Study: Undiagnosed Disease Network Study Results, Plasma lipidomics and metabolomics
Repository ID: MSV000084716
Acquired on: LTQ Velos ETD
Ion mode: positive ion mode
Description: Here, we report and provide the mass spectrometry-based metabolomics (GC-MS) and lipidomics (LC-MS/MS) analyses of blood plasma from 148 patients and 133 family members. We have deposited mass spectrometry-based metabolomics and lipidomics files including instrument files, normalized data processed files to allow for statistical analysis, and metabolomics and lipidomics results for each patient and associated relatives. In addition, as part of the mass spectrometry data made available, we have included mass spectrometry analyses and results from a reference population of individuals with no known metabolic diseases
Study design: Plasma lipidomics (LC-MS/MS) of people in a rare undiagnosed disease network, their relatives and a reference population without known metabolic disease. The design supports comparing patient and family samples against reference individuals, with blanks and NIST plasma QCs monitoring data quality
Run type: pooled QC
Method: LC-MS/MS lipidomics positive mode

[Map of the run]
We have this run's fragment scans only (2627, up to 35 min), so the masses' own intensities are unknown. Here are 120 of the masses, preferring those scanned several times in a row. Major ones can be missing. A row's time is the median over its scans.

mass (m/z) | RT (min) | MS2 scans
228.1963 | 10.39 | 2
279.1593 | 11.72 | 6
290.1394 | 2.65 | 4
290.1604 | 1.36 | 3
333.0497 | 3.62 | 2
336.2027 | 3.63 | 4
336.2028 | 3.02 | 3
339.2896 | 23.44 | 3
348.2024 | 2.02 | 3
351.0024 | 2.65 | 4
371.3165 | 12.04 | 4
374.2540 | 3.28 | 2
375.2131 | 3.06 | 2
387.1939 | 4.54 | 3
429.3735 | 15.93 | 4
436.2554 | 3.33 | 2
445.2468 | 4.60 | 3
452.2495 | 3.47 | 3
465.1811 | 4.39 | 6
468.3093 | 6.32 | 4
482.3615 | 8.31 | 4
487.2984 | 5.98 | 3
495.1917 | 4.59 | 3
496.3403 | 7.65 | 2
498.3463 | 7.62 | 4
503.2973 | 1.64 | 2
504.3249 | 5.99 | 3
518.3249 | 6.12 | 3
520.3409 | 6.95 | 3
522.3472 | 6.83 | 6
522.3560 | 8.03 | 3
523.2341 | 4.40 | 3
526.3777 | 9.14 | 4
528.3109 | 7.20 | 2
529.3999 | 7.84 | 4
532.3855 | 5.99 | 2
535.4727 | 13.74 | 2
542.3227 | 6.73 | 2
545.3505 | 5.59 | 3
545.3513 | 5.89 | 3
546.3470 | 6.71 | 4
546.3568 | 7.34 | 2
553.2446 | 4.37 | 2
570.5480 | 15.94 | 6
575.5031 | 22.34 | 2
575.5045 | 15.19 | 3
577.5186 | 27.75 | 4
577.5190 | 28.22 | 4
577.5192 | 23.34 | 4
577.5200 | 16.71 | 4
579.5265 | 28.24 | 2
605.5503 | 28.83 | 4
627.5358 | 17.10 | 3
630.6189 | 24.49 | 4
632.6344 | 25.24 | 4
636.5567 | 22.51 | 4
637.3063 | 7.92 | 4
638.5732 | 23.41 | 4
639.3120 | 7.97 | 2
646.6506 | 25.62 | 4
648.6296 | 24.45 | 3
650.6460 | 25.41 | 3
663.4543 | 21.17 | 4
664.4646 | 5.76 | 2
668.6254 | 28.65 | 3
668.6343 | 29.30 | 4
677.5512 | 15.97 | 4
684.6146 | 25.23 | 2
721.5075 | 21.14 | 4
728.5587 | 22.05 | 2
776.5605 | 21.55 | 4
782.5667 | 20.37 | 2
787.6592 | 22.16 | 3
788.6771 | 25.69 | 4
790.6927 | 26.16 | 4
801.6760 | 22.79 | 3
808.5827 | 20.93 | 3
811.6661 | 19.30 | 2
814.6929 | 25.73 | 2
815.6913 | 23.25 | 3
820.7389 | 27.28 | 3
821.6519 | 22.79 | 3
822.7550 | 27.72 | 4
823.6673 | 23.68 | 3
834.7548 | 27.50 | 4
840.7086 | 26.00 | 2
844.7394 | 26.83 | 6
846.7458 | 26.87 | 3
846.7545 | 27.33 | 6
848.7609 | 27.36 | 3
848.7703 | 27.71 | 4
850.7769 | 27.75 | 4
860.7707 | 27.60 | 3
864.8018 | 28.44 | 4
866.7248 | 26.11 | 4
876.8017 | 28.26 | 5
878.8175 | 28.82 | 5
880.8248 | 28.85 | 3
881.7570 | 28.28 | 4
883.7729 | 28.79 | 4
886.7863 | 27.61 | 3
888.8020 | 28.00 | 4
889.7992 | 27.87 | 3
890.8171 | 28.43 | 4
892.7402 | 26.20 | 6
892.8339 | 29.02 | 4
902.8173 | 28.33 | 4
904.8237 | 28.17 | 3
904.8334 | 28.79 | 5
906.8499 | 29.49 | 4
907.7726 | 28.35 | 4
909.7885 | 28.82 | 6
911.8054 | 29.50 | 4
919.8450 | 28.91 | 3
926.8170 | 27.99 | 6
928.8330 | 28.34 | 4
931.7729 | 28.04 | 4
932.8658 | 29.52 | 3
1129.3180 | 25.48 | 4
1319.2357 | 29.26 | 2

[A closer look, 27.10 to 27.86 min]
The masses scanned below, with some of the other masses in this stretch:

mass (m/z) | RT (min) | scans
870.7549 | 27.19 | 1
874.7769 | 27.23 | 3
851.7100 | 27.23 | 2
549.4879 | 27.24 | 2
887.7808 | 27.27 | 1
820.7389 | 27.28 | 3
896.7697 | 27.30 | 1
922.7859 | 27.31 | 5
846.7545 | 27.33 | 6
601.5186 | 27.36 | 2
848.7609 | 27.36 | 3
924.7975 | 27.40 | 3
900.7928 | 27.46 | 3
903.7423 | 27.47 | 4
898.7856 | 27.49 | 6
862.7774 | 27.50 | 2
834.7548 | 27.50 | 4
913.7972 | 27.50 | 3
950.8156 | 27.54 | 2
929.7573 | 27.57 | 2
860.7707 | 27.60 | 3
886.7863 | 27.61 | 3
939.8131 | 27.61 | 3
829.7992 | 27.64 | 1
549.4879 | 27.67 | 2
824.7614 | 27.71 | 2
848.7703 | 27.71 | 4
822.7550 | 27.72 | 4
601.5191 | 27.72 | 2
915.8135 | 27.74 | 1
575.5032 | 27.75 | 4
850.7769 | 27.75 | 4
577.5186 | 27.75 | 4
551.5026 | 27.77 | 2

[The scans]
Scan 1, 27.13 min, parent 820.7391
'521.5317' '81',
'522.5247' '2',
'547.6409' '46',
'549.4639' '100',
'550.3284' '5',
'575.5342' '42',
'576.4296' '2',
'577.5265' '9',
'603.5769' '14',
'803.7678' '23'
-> Tentative composition C51H98NO6+.

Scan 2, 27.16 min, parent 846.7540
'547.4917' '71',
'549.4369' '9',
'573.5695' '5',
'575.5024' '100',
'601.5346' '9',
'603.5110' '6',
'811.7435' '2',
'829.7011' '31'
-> Ion formula C53H100NO6+; adduct and structure open. This scan alone may not settle the call.

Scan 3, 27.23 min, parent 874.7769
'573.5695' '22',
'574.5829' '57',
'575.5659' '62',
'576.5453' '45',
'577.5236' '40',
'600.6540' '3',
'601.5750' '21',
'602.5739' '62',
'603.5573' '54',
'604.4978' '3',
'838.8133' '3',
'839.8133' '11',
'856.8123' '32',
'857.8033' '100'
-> Tentative composition C55H102NO6+. What was isolated is the M+2 isotope of that ion.

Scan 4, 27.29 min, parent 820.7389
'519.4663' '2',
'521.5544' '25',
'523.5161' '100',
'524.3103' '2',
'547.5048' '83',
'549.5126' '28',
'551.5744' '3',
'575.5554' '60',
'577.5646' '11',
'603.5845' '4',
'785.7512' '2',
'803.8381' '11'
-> Ion formula C51H98NO6+; adduct and structure open. This scan alone may not settle the call.

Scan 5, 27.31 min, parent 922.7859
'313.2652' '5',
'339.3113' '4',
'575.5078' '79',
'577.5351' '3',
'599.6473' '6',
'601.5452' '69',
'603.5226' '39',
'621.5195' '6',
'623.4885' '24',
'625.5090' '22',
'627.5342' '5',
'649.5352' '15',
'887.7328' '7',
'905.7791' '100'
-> Tentative composition C59H104NO6+. Confidence 0.82. Class: Glycerolipids.
Peaks: 627.5342 C41H71O4+; 625.5090 C40H67NO4+•; 603.5226 C38H69NO4+•; 601.5452 C39H71NO3+•; 575.5078 C40H65NO+•

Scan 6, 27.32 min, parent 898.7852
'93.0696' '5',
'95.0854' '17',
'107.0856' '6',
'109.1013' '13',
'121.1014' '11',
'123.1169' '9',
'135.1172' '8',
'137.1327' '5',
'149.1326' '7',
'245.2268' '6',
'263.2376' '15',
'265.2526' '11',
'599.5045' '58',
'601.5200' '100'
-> [M+NH4]+ of TG 54:5, C57H100O6 (rule-based lipid annotation). Only the total of carbons and double bonds is known.
Peaks: 601.5200 C39H69O4+; 599.5045 C39H67O4+; 265.2526 C18H33O+; 263.2376 C18H31O+; 245.2268 C18H29+; 149.1326 C11H17+; 137.1327 C10H17+; 135.1172 C10H15+; 123.1169 C9H15+; 121.1014 C9H13+; 109.1013 C8H13+; 107.0856 C8H11+; 95.0854 C7H11+; 93.0696 C7H9+

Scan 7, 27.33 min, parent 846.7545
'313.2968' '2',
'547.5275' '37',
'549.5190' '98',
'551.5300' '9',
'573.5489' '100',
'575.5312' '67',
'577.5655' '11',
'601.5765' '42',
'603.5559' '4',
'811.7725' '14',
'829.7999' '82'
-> Ion formula C53H100NO6+; adduct and structure open. This scan alone may not settle the call.

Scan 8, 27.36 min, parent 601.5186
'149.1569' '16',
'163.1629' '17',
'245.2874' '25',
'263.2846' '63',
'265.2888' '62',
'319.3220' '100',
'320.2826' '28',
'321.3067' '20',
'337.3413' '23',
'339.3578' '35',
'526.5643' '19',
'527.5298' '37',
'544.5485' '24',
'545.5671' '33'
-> Tentative composition C39H69O4+. This scan alone may not settle the call.

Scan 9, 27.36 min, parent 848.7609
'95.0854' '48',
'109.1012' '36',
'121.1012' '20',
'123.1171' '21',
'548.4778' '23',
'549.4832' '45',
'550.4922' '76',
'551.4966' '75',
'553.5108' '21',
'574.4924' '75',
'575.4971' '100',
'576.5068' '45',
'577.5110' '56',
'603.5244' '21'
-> Ion formula C53H100NO6+; adduct and structure open. What was isolated is the M+2 isotope of that ion.

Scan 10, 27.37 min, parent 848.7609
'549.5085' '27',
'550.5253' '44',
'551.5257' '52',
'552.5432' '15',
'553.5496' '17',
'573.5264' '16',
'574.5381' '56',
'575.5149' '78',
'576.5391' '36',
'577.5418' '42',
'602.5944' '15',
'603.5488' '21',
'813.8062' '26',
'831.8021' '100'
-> Ion formula C53H100NO6+; adduct and structure open. What was isolated is the M+2 isotope of that ion.

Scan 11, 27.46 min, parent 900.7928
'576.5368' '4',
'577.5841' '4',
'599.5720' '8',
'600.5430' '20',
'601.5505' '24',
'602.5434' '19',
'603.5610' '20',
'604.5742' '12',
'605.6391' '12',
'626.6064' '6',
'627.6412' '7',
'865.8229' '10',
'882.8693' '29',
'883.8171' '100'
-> Tentative composition C57H104NO6+. What was isolated is the M+2 isotope of that ion.

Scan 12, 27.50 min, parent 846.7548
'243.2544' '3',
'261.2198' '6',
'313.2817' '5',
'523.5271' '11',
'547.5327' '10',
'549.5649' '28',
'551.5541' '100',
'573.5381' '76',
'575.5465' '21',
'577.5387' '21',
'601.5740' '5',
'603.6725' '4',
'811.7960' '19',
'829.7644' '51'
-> Tentative composition C53H100NO6+.

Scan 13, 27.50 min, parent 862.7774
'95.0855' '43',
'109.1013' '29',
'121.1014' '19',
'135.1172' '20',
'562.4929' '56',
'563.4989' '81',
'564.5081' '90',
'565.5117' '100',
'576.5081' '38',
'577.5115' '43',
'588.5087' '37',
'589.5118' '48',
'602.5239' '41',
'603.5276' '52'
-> Tentative composition C54H102NO6+. What was isolated is the M+2 isotope of that ion.

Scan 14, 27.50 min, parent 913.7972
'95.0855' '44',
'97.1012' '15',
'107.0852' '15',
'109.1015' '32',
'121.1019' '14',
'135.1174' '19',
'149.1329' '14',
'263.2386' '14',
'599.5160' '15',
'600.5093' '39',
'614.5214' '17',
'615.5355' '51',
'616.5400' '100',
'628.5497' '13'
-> Tentative composition C57H105N2O6+. Another ion of the same compound would help confirm this. Confidence 0.88.
Peaks: 628.5497 C37H74NO6+; 615.5355 C40H71O4+; 599.5160 C38H67N2O3+; 263.2386 C18H31O+; 149.1329 C11H17+; 135.1174 C10H15+; 121.1019 C9H13+; 109.1015 C8H13+; 107.0852 C8H11+; 97.1012 C7H13+; 95.0855 C7H11+

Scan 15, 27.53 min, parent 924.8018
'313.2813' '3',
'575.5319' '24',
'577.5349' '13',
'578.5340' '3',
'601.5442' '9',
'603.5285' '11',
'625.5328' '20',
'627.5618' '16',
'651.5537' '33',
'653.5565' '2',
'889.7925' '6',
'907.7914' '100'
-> Tentative composition C59H106NO6+.

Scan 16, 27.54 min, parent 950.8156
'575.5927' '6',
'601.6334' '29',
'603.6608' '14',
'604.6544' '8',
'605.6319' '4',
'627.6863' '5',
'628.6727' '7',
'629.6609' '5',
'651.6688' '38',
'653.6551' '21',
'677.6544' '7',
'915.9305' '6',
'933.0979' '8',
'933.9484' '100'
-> Tentative composition C61H108NO6+. This scan alone may not settle the call.

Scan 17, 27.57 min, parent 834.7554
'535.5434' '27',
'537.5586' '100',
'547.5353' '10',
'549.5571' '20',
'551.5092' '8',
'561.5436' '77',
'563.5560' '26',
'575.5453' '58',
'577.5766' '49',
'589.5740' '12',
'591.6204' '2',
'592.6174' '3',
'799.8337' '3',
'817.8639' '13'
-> Tentative composition C52H100NO6+.

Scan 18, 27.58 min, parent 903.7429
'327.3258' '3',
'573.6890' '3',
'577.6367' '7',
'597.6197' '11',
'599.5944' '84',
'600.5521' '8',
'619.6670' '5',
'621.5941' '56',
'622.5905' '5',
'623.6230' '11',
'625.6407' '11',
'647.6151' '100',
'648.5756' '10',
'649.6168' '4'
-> This mass peaks at the same time as that of scan 6, and together they fit one molecule, C57H100O6, as [M+NH4]+ there and [M+Na]+ here. So this ion is probably C57H100NaO6+.
Peaks: 647.6151 C46H79O+; 621.5941 C42H78NaO+; 597.6197 C39H81O3+

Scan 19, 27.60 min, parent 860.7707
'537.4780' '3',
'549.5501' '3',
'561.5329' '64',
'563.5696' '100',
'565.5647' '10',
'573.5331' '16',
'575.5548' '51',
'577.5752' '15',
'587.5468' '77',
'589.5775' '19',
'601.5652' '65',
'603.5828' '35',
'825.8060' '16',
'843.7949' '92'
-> Tentative composition C54H102NO6+.

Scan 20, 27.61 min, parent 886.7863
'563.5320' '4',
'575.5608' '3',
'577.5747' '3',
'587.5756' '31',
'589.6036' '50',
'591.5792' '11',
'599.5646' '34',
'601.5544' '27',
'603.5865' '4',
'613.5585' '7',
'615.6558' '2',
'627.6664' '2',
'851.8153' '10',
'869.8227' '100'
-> Tentative composition C56H104NO6+.

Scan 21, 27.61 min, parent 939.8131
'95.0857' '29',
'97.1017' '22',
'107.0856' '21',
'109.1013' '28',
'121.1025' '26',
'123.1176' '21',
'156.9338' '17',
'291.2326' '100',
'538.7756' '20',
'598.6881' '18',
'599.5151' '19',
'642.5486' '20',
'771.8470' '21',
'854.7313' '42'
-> Tentative composition C59H107N2O6+. Another ion of the same compound would help confirm this. Confidence 0.85.
Peaks: 642.5486 C41H72NO4+; 599.5151 C38H67N2O3+; 291.2326 C19H31O2+; 123.1176 C9H15+; 109.1013 C8H13+; 107.0856 C8H11+; 97.1017 C7H13+; 95.0857 C7H11+

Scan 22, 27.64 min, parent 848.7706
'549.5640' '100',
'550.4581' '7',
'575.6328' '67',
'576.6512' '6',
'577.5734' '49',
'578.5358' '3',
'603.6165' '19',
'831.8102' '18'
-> Tentative composition C53H102NO6+. This scan alone may not settle the call.

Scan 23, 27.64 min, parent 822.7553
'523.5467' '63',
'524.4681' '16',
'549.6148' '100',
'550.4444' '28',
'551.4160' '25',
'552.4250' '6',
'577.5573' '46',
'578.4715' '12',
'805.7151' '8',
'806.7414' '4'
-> Tentative composition C51H100NO6+. This scan alone may not settle the call.

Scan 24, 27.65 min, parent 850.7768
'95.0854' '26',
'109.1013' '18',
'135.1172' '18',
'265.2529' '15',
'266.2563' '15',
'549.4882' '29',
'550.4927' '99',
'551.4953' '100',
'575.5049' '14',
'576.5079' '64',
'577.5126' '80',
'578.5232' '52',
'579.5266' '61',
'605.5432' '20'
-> Ion formula C53H102NO6+; adduct and structure open. What was isolated is the M+2 isotope of that ion.

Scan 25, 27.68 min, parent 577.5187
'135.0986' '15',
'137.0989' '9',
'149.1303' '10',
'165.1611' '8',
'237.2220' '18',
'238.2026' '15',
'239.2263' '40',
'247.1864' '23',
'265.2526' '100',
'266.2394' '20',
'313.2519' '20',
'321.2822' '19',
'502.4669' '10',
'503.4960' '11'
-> Tentative composition C37H69O4+.

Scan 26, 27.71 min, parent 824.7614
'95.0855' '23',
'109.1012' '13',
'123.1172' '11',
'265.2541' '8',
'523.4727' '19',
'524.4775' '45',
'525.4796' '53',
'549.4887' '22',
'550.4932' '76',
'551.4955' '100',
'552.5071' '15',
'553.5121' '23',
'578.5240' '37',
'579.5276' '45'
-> Tentative composition C51H100NO6+. What was isolated is the M+2 isotope of that ion.

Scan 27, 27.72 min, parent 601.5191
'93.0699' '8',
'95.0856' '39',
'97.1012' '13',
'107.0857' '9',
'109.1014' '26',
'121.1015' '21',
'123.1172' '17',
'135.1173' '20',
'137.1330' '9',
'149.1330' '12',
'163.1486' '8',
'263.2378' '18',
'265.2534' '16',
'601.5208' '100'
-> Tentative composition C39H69O4+. Confidence 0.85.
Peaks: 601.5208 precursor; 265.2534 C18H33O+; 263.2378 C18H31O+; 163.1486 C12H19+; 149.1330 C11H17+; 137.1330 C10H17+; 135.1173 C10H15+; 123.1172 C9H15+; 121.1015 C9H13+; 109.1014 C8H13+; 107.0857 C8H11+; 97.1012 C7H13+; 95.0856 C7H11+; 93.0699 C7H9+

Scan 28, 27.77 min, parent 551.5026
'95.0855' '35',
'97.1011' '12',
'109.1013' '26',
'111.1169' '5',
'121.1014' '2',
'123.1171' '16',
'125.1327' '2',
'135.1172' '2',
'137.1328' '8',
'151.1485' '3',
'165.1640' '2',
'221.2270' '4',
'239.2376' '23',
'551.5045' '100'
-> Ion formula C35H67O4+; adduct and structure open. Confidence 1.00. Class: Glycerolipids.
Peaks: 551.5045 precursor; 239.2376 C16H31O+; 221.2270 C16H29+; 165.1640 C12H21+; 151.1485 C11H19+; 137.1328 C10H17+; 135.1172 C10H15+; 125.1327 C9H17+; 123.1171 C9H15+; 121.1014 C9H13+; 111.1169 C8H15+; 109.1013 C8H13+; 97.1011 C7H13+; 95.0855 C7H11+

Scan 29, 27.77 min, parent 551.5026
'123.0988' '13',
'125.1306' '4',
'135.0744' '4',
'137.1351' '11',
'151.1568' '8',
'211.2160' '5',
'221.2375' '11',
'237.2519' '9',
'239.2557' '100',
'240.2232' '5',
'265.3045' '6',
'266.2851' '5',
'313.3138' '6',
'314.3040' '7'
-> Ion formula C35H67O4+; adduct and structure open. This scan alone may not settle the call.

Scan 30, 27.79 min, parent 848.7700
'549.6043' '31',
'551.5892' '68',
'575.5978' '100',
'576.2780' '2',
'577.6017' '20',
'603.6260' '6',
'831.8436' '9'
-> Ion formula C53H102NO6+; adduct and structure open. This scan alone may not settle the call.

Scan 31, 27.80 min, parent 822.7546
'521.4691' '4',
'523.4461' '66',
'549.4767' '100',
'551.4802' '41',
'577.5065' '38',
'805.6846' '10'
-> Tentative composition C51H100NO6+. Confidence 0.85. Class: Glycerolipids.
Peaks: 577.5065 C36H67NO4+•; 549.4767 C34H63NO4+•

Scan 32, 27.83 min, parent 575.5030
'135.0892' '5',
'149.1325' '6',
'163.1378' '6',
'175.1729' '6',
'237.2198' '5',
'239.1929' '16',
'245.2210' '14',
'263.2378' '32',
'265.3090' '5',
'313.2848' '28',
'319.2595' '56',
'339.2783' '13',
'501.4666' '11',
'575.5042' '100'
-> Ion formula C37H67O4+; adduct and structure open. This scan alone may not settle the call.

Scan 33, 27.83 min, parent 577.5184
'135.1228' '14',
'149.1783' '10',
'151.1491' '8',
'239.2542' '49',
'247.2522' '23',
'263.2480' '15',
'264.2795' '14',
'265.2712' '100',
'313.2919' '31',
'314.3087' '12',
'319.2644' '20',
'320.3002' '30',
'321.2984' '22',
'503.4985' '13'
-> Ion formula C37H69O4+; adduct and structure open. This scan alone may not settle the call.

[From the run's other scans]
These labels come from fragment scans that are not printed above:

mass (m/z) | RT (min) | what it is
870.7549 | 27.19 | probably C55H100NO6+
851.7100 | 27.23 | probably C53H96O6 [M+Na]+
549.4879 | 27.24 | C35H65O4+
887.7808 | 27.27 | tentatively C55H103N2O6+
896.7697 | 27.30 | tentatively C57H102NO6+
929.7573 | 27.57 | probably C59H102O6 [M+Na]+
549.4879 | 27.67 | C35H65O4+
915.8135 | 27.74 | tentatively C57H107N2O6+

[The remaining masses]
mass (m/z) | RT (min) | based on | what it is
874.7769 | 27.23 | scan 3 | perhaps an isotope peak of C55H102NO6+
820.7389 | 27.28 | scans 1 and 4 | tentatively C51H98NO6+
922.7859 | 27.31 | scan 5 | tentatively C59H104NO6+
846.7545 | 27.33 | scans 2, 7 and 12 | probably C53H100NO6+
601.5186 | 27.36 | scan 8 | tentatively C39H69O4+
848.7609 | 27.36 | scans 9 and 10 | perhaps an isotope peak of C53H100NO6+
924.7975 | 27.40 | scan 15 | tentatively C59H106NO6+
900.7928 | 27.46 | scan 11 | perhaps an isotope peak of C57H104NO6+
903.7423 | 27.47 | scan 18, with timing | probably [M+Na]+ of the molecule that gives 898.7856 (TG 54:5)
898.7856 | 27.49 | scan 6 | TG 54:5, C57H100O6 [M+NH4]+
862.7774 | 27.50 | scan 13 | perhaps an isotope peak of C54H102NO6+
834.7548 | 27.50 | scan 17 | tentatively C52H100NO6+
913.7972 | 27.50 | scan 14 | tentatively C57H105N2O6+
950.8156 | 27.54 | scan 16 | tentatively C61H108NO6+
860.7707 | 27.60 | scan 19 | tentatively C54H102NO6+
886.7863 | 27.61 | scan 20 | tentatively C56H104NO6+
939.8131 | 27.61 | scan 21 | tentatively C59H107N2O6+
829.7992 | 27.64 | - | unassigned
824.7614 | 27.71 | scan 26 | perhaps an isotope peak of C51H100NO6+
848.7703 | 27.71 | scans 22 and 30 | tentatively C53H102NO6+
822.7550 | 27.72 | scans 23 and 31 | tentatively C51H100NO6+
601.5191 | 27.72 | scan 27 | tentatively C39H69O4+
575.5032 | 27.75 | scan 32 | probably C37H67O4+
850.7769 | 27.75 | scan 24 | perhaps an isotope peak of C53H102NO6+
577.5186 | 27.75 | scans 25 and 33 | tentatively C37H69O4+
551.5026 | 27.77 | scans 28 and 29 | C35H67O4+

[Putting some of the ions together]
- At 27.49 min, 2 masses probably come from one molecule, TG 54:5 (C57H100O6): 898.7856 [M+NH4]+ and 903.7423 [M+Na]+.